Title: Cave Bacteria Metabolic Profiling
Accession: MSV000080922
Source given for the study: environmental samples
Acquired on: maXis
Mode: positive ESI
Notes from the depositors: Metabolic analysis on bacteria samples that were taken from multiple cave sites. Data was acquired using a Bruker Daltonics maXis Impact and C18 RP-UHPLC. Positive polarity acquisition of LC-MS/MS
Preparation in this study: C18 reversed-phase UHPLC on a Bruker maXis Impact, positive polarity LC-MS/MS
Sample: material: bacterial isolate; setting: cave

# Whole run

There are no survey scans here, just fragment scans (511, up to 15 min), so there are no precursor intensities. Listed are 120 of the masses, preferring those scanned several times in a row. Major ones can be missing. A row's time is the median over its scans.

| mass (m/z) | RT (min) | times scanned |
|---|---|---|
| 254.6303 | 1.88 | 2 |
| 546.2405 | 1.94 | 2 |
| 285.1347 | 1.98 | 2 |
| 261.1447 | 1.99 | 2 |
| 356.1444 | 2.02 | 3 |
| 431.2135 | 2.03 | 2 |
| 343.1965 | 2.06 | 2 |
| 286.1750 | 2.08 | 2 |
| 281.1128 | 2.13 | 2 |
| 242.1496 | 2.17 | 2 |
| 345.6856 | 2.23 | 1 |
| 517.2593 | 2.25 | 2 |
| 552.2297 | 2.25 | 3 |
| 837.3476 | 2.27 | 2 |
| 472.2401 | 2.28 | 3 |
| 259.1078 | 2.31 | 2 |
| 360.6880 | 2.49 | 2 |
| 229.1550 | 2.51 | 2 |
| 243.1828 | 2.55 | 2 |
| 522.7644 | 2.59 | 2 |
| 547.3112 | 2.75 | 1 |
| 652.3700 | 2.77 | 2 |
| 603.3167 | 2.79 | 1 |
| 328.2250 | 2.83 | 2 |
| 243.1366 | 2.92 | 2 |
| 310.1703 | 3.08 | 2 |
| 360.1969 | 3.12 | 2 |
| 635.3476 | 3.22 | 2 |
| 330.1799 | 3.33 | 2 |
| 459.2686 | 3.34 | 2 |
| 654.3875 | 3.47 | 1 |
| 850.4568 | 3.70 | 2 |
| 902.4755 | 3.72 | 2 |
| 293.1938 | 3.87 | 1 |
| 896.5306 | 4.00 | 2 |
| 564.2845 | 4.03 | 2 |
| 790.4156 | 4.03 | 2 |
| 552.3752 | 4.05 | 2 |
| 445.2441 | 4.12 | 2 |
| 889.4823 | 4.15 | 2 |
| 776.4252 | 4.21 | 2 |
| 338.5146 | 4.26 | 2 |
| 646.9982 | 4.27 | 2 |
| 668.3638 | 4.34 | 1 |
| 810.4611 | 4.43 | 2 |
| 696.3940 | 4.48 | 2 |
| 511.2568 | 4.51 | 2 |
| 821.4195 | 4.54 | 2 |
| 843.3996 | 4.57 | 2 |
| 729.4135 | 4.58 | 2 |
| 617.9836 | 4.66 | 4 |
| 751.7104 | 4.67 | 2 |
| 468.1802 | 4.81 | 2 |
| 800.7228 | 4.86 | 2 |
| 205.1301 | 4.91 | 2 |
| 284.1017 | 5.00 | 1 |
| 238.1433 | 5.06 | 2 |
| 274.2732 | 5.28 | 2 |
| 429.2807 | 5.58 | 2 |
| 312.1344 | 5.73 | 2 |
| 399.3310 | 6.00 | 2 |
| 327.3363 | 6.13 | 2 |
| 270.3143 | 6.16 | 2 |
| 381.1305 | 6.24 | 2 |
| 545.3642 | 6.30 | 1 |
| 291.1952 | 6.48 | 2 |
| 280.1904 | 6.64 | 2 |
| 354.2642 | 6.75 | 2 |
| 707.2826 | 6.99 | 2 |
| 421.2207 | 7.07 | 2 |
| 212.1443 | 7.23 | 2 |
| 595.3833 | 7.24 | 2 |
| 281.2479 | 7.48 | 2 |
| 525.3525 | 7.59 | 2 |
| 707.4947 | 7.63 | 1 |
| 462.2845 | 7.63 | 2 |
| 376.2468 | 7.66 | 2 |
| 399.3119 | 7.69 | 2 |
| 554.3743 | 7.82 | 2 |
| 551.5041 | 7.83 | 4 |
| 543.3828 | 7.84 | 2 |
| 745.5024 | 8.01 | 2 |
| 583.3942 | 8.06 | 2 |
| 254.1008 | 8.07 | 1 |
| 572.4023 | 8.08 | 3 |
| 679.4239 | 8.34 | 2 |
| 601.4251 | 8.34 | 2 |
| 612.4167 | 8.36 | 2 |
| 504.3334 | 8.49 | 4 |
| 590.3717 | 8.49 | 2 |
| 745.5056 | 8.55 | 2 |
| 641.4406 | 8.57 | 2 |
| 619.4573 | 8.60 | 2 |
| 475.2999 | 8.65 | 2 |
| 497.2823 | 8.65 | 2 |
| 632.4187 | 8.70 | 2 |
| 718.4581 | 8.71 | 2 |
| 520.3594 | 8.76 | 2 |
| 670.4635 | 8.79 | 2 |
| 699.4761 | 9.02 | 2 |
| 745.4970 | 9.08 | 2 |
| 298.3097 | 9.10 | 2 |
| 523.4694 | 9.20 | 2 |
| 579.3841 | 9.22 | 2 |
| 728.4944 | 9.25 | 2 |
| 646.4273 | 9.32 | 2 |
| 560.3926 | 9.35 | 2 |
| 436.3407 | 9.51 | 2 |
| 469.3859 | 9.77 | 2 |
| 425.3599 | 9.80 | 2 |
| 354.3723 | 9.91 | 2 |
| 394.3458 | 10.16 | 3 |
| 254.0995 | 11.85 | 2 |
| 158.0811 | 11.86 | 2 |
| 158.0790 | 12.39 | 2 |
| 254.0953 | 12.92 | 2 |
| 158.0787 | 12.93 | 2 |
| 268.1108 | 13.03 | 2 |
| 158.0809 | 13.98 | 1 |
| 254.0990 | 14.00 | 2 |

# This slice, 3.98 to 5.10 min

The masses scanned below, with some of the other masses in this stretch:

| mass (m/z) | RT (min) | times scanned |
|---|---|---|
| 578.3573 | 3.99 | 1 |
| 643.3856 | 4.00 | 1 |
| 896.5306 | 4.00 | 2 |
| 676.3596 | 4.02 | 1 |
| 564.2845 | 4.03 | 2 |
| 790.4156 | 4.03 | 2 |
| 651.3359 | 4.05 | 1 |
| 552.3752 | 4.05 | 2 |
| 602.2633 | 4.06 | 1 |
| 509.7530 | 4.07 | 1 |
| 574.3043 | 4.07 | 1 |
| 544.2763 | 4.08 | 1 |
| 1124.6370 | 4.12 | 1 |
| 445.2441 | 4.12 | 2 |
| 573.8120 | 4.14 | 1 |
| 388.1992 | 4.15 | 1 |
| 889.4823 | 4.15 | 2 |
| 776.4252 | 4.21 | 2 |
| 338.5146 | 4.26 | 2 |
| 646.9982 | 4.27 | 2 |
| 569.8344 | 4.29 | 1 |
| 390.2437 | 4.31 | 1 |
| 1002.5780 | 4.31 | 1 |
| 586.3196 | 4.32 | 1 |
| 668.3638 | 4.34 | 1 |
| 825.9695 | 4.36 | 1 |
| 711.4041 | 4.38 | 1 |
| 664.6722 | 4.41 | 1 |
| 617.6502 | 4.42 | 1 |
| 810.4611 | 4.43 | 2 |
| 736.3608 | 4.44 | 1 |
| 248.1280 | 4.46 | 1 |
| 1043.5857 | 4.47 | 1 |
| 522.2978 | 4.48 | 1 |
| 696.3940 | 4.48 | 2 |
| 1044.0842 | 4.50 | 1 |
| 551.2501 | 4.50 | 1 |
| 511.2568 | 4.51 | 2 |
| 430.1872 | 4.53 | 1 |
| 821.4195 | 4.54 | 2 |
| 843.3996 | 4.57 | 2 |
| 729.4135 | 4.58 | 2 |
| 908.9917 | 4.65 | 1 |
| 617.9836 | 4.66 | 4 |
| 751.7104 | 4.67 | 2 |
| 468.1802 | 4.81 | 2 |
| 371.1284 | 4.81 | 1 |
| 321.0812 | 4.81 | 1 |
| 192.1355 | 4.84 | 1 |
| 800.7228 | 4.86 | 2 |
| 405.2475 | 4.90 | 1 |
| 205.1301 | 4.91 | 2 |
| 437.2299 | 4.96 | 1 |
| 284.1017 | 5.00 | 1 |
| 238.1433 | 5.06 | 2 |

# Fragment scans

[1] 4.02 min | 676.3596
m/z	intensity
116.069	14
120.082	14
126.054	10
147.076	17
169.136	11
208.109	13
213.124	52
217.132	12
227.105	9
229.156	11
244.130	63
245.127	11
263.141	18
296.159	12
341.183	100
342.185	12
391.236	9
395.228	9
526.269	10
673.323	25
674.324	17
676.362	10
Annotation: Tentative composition C35H51N5NaO7+. This ion alone may not settle the call.
Peaks: 676.362: precursor | 147.076: C5H11N2O3+ | 120.082: C8H10N+

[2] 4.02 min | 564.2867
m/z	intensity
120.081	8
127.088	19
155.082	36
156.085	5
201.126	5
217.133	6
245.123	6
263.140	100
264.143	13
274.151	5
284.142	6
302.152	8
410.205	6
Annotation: Ion C30H38N5O6+, likely [M+H]+ of C30H37N5O6; structure open. Likely class: Polypeptides.
Peaks: 274.151: C10H20N5O4+ | 263.140: C14H19N2O3+ | 245.123: C9H17N4O4+ | 217.133: C13H17N2O+ | 155.082: C7H11N2O2+ | 127.088: C6H11N2O+ | 120.081: C8H10N+
Candidates for C30H37N5O6 [M+H]+, with the chance of each: NCC(=O)N1CCCC1C(=O)NC(Cc1ccccc1)C(=O)N1CCCC1C(=O)NC(Cc1ccccc1)C(=O)O (in silico) (22%) | something else (78%)

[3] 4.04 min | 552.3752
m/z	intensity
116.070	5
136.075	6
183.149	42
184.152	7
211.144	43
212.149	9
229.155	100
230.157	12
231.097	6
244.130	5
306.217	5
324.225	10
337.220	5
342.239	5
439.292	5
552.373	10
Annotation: Ion C28H50N5O6+, likely [M+H]+ of C28H49N5O6; structure open.
Peaks: 552.373: precursor | 244.130: C10H18N3O4+ | 231.097: C9H15N2O5+ | 229.155: C11H21N2O3+ | 211.144: C11H19N2O2+ | 183.149: C10H19N2O+ | 136.075: C8H10NO+ | 116.070: C5H10NO2+
Candidates for C28H49N5O6 [M+H]+, with the chance of each: CC(C)CC(N)C(=O)N1CCCC1C(=O)NC(CC(C)C)C(=O)N1CCCC1C(=O)NC(CC(C)C)C(=O)O (33%) | CCC(C)C(N)C(=O)N1CCCC1C(=O)NC(C(=O)N1CCCC1C(=O)NC(C(=O)O)C(C)CC)C(C)CC (in silico) (10%) | something else (57%)

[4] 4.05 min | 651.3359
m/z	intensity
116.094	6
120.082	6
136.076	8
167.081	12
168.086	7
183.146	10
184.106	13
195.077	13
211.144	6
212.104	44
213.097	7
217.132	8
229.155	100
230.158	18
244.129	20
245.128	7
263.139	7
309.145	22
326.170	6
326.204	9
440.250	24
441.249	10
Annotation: Ion C30H47N6O10+, likely [M+H]+ of C30H46N6O10; structure open. A better scan would help confirm this.
Peaks: 263.139: C14H19N2O3+ | 245.128: C14H17N2O2+ | 244.129: C10H18N3O4+ | 229.155: C11H21N2O3+ | 211.144: C11H19N2O2+ | 195.077: C9H11N2O3+ | 167.081: C8H11N2O2+ | 136.076: C8H10NO+ | 120.082: C8H10N+

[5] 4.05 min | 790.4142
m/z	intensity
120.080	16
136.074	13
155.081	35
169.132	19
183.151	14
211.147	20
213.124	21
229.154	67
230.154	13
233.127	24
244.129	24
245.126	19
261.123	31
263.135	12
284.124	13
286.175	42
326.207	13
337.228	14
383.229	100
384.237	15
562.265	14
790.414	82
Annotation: Ion C41H56N7O9+, likely [M+H]+ of C41H55N7O9; structure open.
Peaks: 790.414: precursor | 337.228: C22H29N2O+ | 263.135: C9H19N4O5+ | 261.123: C14H17N2O3+ | 230.154: C15H20NO+ | 229.154: C11H21N2O3+ | 213.124: C10H17N2O3+ | 211.147: C16H19+ | 183.151: C10H19N2O+ | 155.081: C7H11N2O2+ | 120.080: C8H10N+
Candidates for C41H55N7O9 [M+H]+, with the chance of each: CCC(C)C(NC(=O)C1CCCN1C(=O)CNC(=O)C1CCCN1C(=O)C(Cc1ccccc1)NC(=O)C1CCCN1C(=O)C(N)Cc1ccc(O)cc1)C(=O)O (48%) | CCC(C)C(NC(=O)C1CCCN1C(=O)C(Cc1ccccc1)NC(=O)C1CCCN1C(=O)CNC(=O)C1CCCN1C(=O)C(N)Cc1ccc(O)cc1)C(=O)O (9%) | something else (43%)

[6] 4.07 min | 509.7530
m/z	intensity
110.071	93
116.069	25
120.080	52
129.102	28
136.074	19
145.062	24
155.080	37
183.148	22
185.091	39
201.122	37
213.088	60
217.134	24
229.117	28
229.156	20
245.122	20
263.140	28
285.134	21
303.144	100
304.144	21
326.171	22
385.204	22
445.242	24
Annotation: Fragments with one fitting formula: 116.069 C5H10NO2+. No confident formula. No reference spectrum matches.

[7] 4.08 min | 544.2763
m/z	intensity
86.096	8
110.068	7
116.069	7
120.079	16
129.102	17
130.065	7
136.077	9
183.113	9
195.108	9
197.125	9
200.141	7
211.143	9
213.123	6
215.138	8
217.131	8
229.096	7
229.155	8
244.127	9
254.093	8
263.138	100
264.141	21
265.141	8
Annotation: Fragments with one fitting formula: 116.069 C5H10NO2+, 86.096 C5H12N+. No confident formula. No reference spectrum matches.

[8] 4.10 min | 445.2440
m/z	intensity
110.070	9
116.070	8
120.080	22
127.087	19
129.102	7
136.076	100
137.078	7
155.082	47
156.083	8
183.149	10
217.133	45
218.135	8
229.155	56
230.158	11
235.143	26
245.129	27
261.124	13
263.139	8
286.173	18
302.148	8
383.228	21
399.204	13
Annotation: Neutral losses: C2H6O to 399.204. Fragments with one fitting formula: 116.070 C5H10NO2+. Tentative formulas, best first: C23H33N4O5+ 0.12. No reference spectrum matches.

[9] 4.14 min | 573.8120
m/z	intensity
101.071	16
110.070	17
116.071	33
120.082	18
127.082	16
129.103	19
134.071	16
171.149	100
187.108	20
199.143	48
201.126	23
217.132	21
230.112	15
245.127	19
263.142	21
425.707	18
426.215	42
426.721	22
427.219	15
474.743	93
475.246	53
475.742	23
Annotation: Fragments with one fitting formula: 116.071 C5H10NO2+, 101.071 C4H9N2O+. No confident formula. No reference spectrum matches.

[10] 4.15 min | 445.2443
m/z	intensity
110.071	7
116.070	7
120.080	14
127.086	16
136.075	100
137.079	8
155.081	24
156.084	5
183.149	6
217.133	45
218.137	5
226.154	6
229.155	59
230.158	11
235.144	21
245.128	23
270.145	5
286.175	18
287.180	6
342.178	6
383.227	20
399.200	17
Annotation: Neutral losses: C2H6O to 399.200. Fragments with one fitting formula: 116.070 C5H10NO2+. Tentative formulas, best first: C23H33N4O5+ 0.10. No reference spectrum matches.

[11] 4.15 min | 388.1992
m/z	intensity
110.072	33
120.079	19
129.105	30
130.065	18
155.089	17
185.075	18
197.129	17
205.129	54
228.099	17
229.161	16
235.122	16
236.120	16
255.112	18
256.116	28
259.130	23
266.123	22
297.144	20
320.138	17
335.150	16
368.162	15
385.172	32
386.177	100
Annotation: Neutral losses: C5H8 to 320.138. Tentative formulas, best first: C18H30NO8+ 0.13. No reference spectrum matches.

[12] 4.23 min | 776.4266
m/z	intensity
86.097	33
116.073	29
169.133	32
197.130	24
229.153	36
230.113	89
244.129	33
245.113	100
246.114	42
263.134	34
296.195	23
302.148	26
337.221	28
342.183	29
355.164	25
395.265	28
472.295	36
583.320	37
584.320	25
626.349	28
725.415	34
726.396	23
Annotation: Fragments with one fitting formula: 116.073 C5H10NO2+, 86.097 C5H12N+. Commonly read as 86.097 (leucine or isoleucine immonium), though other structures fit. No confident formula. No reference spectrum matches.

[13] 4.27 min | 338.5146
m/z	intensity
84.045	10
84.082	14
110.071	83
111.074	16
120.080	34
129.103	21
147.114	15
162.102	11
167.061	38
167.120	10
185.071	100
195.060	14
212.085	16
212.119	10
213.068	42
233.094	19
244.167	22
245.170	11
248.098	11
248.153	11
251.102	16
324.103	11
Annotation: Fragments with one fitting formula: 84.082 C5H10N+. No confident formula. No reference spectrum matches.

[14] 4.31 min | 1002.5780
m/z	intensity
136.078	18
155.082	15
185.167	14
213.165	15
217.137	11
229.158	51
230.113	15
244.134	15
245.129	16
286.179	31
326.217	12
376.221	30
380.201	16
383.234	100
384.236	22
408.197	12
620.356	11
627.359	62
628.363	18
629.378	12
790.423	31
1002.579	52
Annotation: Ion C52H76N9O11+, likely [M+H]+ of C52H75N9O11; structure open.
Peaks: 229.158: C16H21O+ | 213.165: C16H21+ | 185.167: C10H21N2O+ | 155.082: C7H11N2O2+

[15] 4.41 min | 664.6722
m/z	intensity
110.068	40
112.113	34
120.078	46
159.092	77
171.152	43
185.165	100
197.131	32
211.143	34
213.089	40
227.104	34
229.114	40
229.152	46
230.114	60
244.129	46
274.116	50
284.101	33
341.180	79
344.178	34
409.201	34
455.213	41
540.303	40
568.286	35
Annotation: Fragments with one fitting formula: 112.113 C7H14N+. No confident formula. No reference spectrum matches.

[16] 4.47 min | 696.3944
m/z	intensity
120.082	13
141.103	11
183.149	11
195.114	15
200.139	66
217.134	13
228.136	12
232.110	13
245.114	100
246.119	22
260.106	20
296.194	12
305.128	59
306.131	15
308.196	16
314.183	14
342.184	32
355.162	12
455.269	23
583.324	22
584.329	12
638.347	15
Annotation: No confident formula. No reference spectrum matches.

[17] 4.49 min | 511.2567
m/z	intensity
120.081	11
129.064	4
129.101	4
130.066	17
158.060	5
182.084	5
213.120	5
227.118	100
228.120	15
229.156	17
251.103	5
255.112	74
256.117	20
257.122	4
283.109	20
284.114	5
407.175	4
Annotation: Ion C27H35N4O6+, likely [M+H]+ of C27H34N4O6; structure open. A better scan would help confirm this.
Peaks: 407.175: C22H23N4O4+ | 283.109: C16H15N2O3+ | 251.103: C12H15N2O4+ | 227.118: C14H15N2O+ | 213.120: C5H17N4O5+ | 158.060: C10H8NO+ | 130.066: C9H8N+ | 129.101: C6H13N2O+ | 120.081: C8H10N+

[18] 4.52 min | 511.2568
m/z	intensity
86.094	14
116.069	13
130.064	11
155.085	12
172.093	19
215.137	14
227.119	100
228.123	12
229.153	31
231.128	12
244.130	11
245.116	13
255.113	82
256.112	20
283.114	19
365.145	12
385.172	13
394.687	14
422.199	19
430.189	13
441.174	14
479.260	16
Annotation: Ion C27H35N4O6+, likely [M+H]+ of C27H34N4O6; structure open. A better scan would help confirm this.
Peaks: 441.174: C22H25N4O6+ loss of C5H10 | 422.199: C25H28NO5+ loss of C2H7N3O | 385.172: C21H25N2O5+ | 365.145: C16H21N4O6+ | 256.112: C19H14N+ | 255.113: C15H15N2O2+ | 244.130: C10H18N3O4+ | 229.153: C11H21N2O3+ | 227.119: C14H15N2O+ | 215.137: C10H19N2O3+ | 155.085: C12H11+ | 130.064: C9H8N+

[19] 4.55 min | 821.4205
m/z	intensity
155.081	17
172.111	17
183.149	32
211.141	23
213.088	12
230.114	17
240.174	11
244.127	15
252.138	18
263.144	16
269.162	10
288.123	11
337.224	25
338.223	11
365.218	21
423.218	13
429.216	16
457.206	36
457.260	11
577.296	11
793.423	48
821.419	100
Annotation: Ion C41H57N8O10+, likely [M+H]+ of C41H56N8O10; structure open. A better scan would help confirm this.
Peaks: 821.419: precursor | 793.423: C40H57N8O9+ loss of CO | 338.223: C21H28N3O+ | 252.138: C17H18NO+ | 240.174: C17H22N+ | 183.149: C10H19N2O+ | 172.111: C12H14N+

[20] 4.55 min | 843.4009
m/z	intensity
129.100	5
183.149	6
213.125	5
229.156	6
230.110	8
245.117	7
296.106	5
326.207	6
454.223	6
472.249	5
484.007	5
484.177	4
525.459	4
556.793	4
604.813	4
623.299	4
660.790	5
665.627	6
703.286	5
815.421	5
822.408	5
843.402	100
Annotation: Appears at about the same time as scan 19, and the two masses fit one molecule, C41H56N8O10, as [M+H]+ there and [M+Na]+ here. That would make the ion C41H56N8NaO10+.

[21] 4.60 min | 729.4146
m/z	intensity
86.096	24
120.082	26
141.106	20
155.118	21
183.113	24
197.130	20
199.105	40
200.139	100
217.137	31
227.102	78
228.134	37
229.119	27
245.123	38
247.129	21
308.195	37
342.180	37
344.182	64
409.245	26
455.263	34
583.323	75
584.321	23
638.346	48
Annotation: Neutral losses: C3H9NO2 to 638.346. Fragments with one fitting formula: 86.096 C5H12N+. Commonly read as 86.096 (leucine or isoleucine immonium), though other structures fit. No confident formula. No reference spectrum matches.

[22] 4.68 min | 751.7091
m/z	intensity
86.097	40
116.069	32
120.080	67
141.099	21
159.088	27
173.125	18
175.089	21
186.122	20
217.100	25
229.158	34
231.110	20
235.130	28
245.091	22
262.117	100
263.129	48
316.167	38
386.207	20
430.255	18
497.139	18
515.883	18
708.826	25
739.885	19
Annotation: Fragments with one fitting formula: 116.069 C5H10NO2+, 86.097 C5H12N+. Commonly read as 86.097 (leucine or isoleucine immonium), though other structures fit. No confident formula. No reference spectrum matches.

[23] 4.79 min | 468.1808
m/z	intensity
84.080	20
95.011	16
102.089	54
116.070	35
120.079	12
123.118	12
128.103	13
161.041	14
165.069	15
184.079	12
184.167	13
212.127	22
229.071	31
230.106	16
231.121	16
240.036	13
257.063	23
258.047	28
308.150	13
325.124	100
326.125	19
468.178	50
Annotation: Fragments with one fitting formula: 123.118 C9H15+, 116.070 C5H10NO2+, 84.080 C5H10N+. Commonly read as 84.080 (lysine or pipecolate immonium), though other structures fit. No confident formula. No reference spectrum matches.

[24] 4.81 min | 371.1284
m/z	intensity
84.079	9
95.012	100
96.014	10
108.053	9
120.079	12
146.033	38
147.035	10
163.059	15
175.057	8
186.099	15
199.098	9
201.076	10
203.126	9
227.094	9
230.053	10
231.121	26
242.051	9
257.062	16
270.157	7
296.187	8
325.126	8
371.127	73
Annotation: Fragments with one fitting formula: 84.079 C5H10N+. Tentative formulas, best first: C16H23N2O6S+ 0.29. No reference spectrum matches.

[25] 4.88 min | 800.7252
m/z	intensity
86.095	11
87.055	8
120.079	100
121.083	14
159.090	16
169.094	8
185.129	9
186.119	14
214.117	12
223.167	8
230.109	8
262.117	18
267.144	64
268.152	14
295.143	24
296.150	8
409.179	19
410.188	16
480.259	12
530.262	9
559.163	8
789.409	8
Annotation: Fragments with one fitting formula: 87.055 C3H7N2O+, 86.095 C5H12N+. No confident formula. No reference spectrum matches.

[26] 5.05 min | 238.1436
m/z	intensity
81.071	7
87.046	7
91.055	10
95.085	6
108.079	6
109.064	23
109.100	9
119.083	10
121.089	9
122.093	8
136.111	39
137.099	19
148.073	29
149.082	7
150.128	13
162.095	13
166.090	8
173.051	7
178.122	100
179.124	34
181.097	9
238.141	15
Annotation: Tentative composition C13H20NO3+.
Peaks: 178.122: C11H16NO+ loss of C2H4O2 | 150.128: C10H16N+ loss of C3H4O3 | 136.111: C9H14N+ | 109.100: C8H13+ | 109.064: C7H9O+ | 108.079: C7H10N+ | 95.085: C7H11+ | 91.055: C7H7+ | 87.046: C4H7O2+ | 81.071: C6H9+

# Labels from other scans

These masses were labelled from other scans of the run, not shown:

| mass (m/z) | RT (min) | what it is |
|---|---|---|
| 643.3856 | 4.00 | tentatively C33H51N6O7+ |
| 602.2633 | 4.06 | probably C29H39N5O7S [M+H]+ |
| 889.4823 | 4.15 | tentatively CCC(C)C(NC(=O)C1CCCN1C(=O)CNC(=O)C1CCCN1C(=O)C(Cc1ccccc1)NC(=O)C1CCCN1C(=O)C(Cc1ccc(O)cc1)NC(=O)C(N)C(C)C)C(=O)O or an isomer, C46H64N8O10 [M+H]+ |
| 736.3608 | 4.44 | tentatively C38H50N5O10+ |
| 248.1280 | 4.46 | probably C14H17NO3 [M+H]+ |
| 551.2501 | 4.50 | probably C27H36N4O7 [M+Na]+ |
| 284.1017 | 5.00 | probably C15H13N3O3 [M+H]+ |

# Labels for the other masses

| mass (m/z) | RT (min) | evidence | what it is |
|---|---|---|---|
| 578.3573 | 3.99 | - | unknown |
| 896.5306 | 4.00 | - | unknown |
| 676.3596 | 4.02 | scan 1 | tentatively C35H51N5NaO7+ |
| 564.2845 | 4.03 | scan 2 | probably C30H37N5O6 [M+H]+ |
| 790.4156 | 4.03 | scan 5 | probably C41H55N7O9 [M+H]+ |
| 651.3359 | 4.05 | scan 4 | probably C30H46N6O10 [M+H]+ |
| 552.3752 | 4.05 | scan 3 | probably C28H49N5O6 [M+H]+ |
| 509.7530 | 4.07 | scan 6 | unknown |
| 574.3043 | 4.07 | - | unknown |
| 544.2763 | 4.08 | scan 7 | unknown |
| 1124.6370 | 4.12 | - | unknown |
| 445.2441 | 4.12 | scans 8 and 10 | unknown |
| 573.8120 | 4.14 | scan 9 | unknown |
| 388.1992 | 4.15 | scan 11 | unknown |
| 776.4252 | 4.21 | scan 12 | unknown |
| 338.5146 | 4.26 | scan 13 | unknown |
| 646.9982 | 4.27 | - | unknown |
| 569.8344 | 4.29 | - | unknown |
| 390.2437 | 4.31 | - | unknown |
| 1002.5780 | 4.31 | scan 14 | probably C52H75N9O11 [M+H]+ |
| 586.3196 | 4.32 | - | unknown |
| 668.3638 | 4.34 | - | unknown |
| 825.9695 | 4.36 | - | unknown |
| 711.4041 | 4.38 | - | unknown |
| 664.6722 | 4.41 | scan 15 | unknown |
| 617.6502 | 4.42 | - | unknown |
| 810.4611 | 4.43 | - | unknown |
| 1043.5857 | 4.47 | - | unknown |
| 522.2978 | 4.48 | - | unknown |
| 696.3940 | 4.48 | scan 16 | unknown |
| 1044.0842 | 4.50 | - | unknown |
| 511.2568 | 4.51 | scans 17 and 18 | probably C27H34N4O6 [M+H]+ |
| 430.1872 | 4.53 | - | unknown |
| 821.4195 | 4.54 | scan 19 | probably C41H56N8O10 [M+H]+ |
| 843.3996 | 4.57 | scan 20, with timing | probably [M+Na]+ of the molecule that gives 821.4195 (C41H56N8O10) |
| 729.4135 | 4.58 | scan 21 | unknown |
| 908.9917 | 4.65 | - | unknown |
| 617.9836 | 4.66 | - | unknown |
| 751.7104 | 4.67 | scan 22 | unknown |
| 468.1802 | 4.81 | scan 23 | unknown |
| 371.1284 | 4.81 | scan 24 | unknown |
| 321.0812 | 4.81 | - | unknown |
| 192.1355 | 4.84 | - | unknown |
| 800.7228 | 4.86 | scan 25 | unknown |
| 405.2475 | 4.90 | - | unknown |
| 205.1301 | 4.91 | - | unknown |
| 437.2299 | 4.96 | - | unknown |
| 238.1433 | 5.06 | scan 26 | tentatively C13H20NO3+ |

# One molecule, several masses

- At 4.54 min, 2 masses probably come from one molecule, C41H56N8O10: 821.4195 [M+H]+ and 843.3996 [M+Na]+.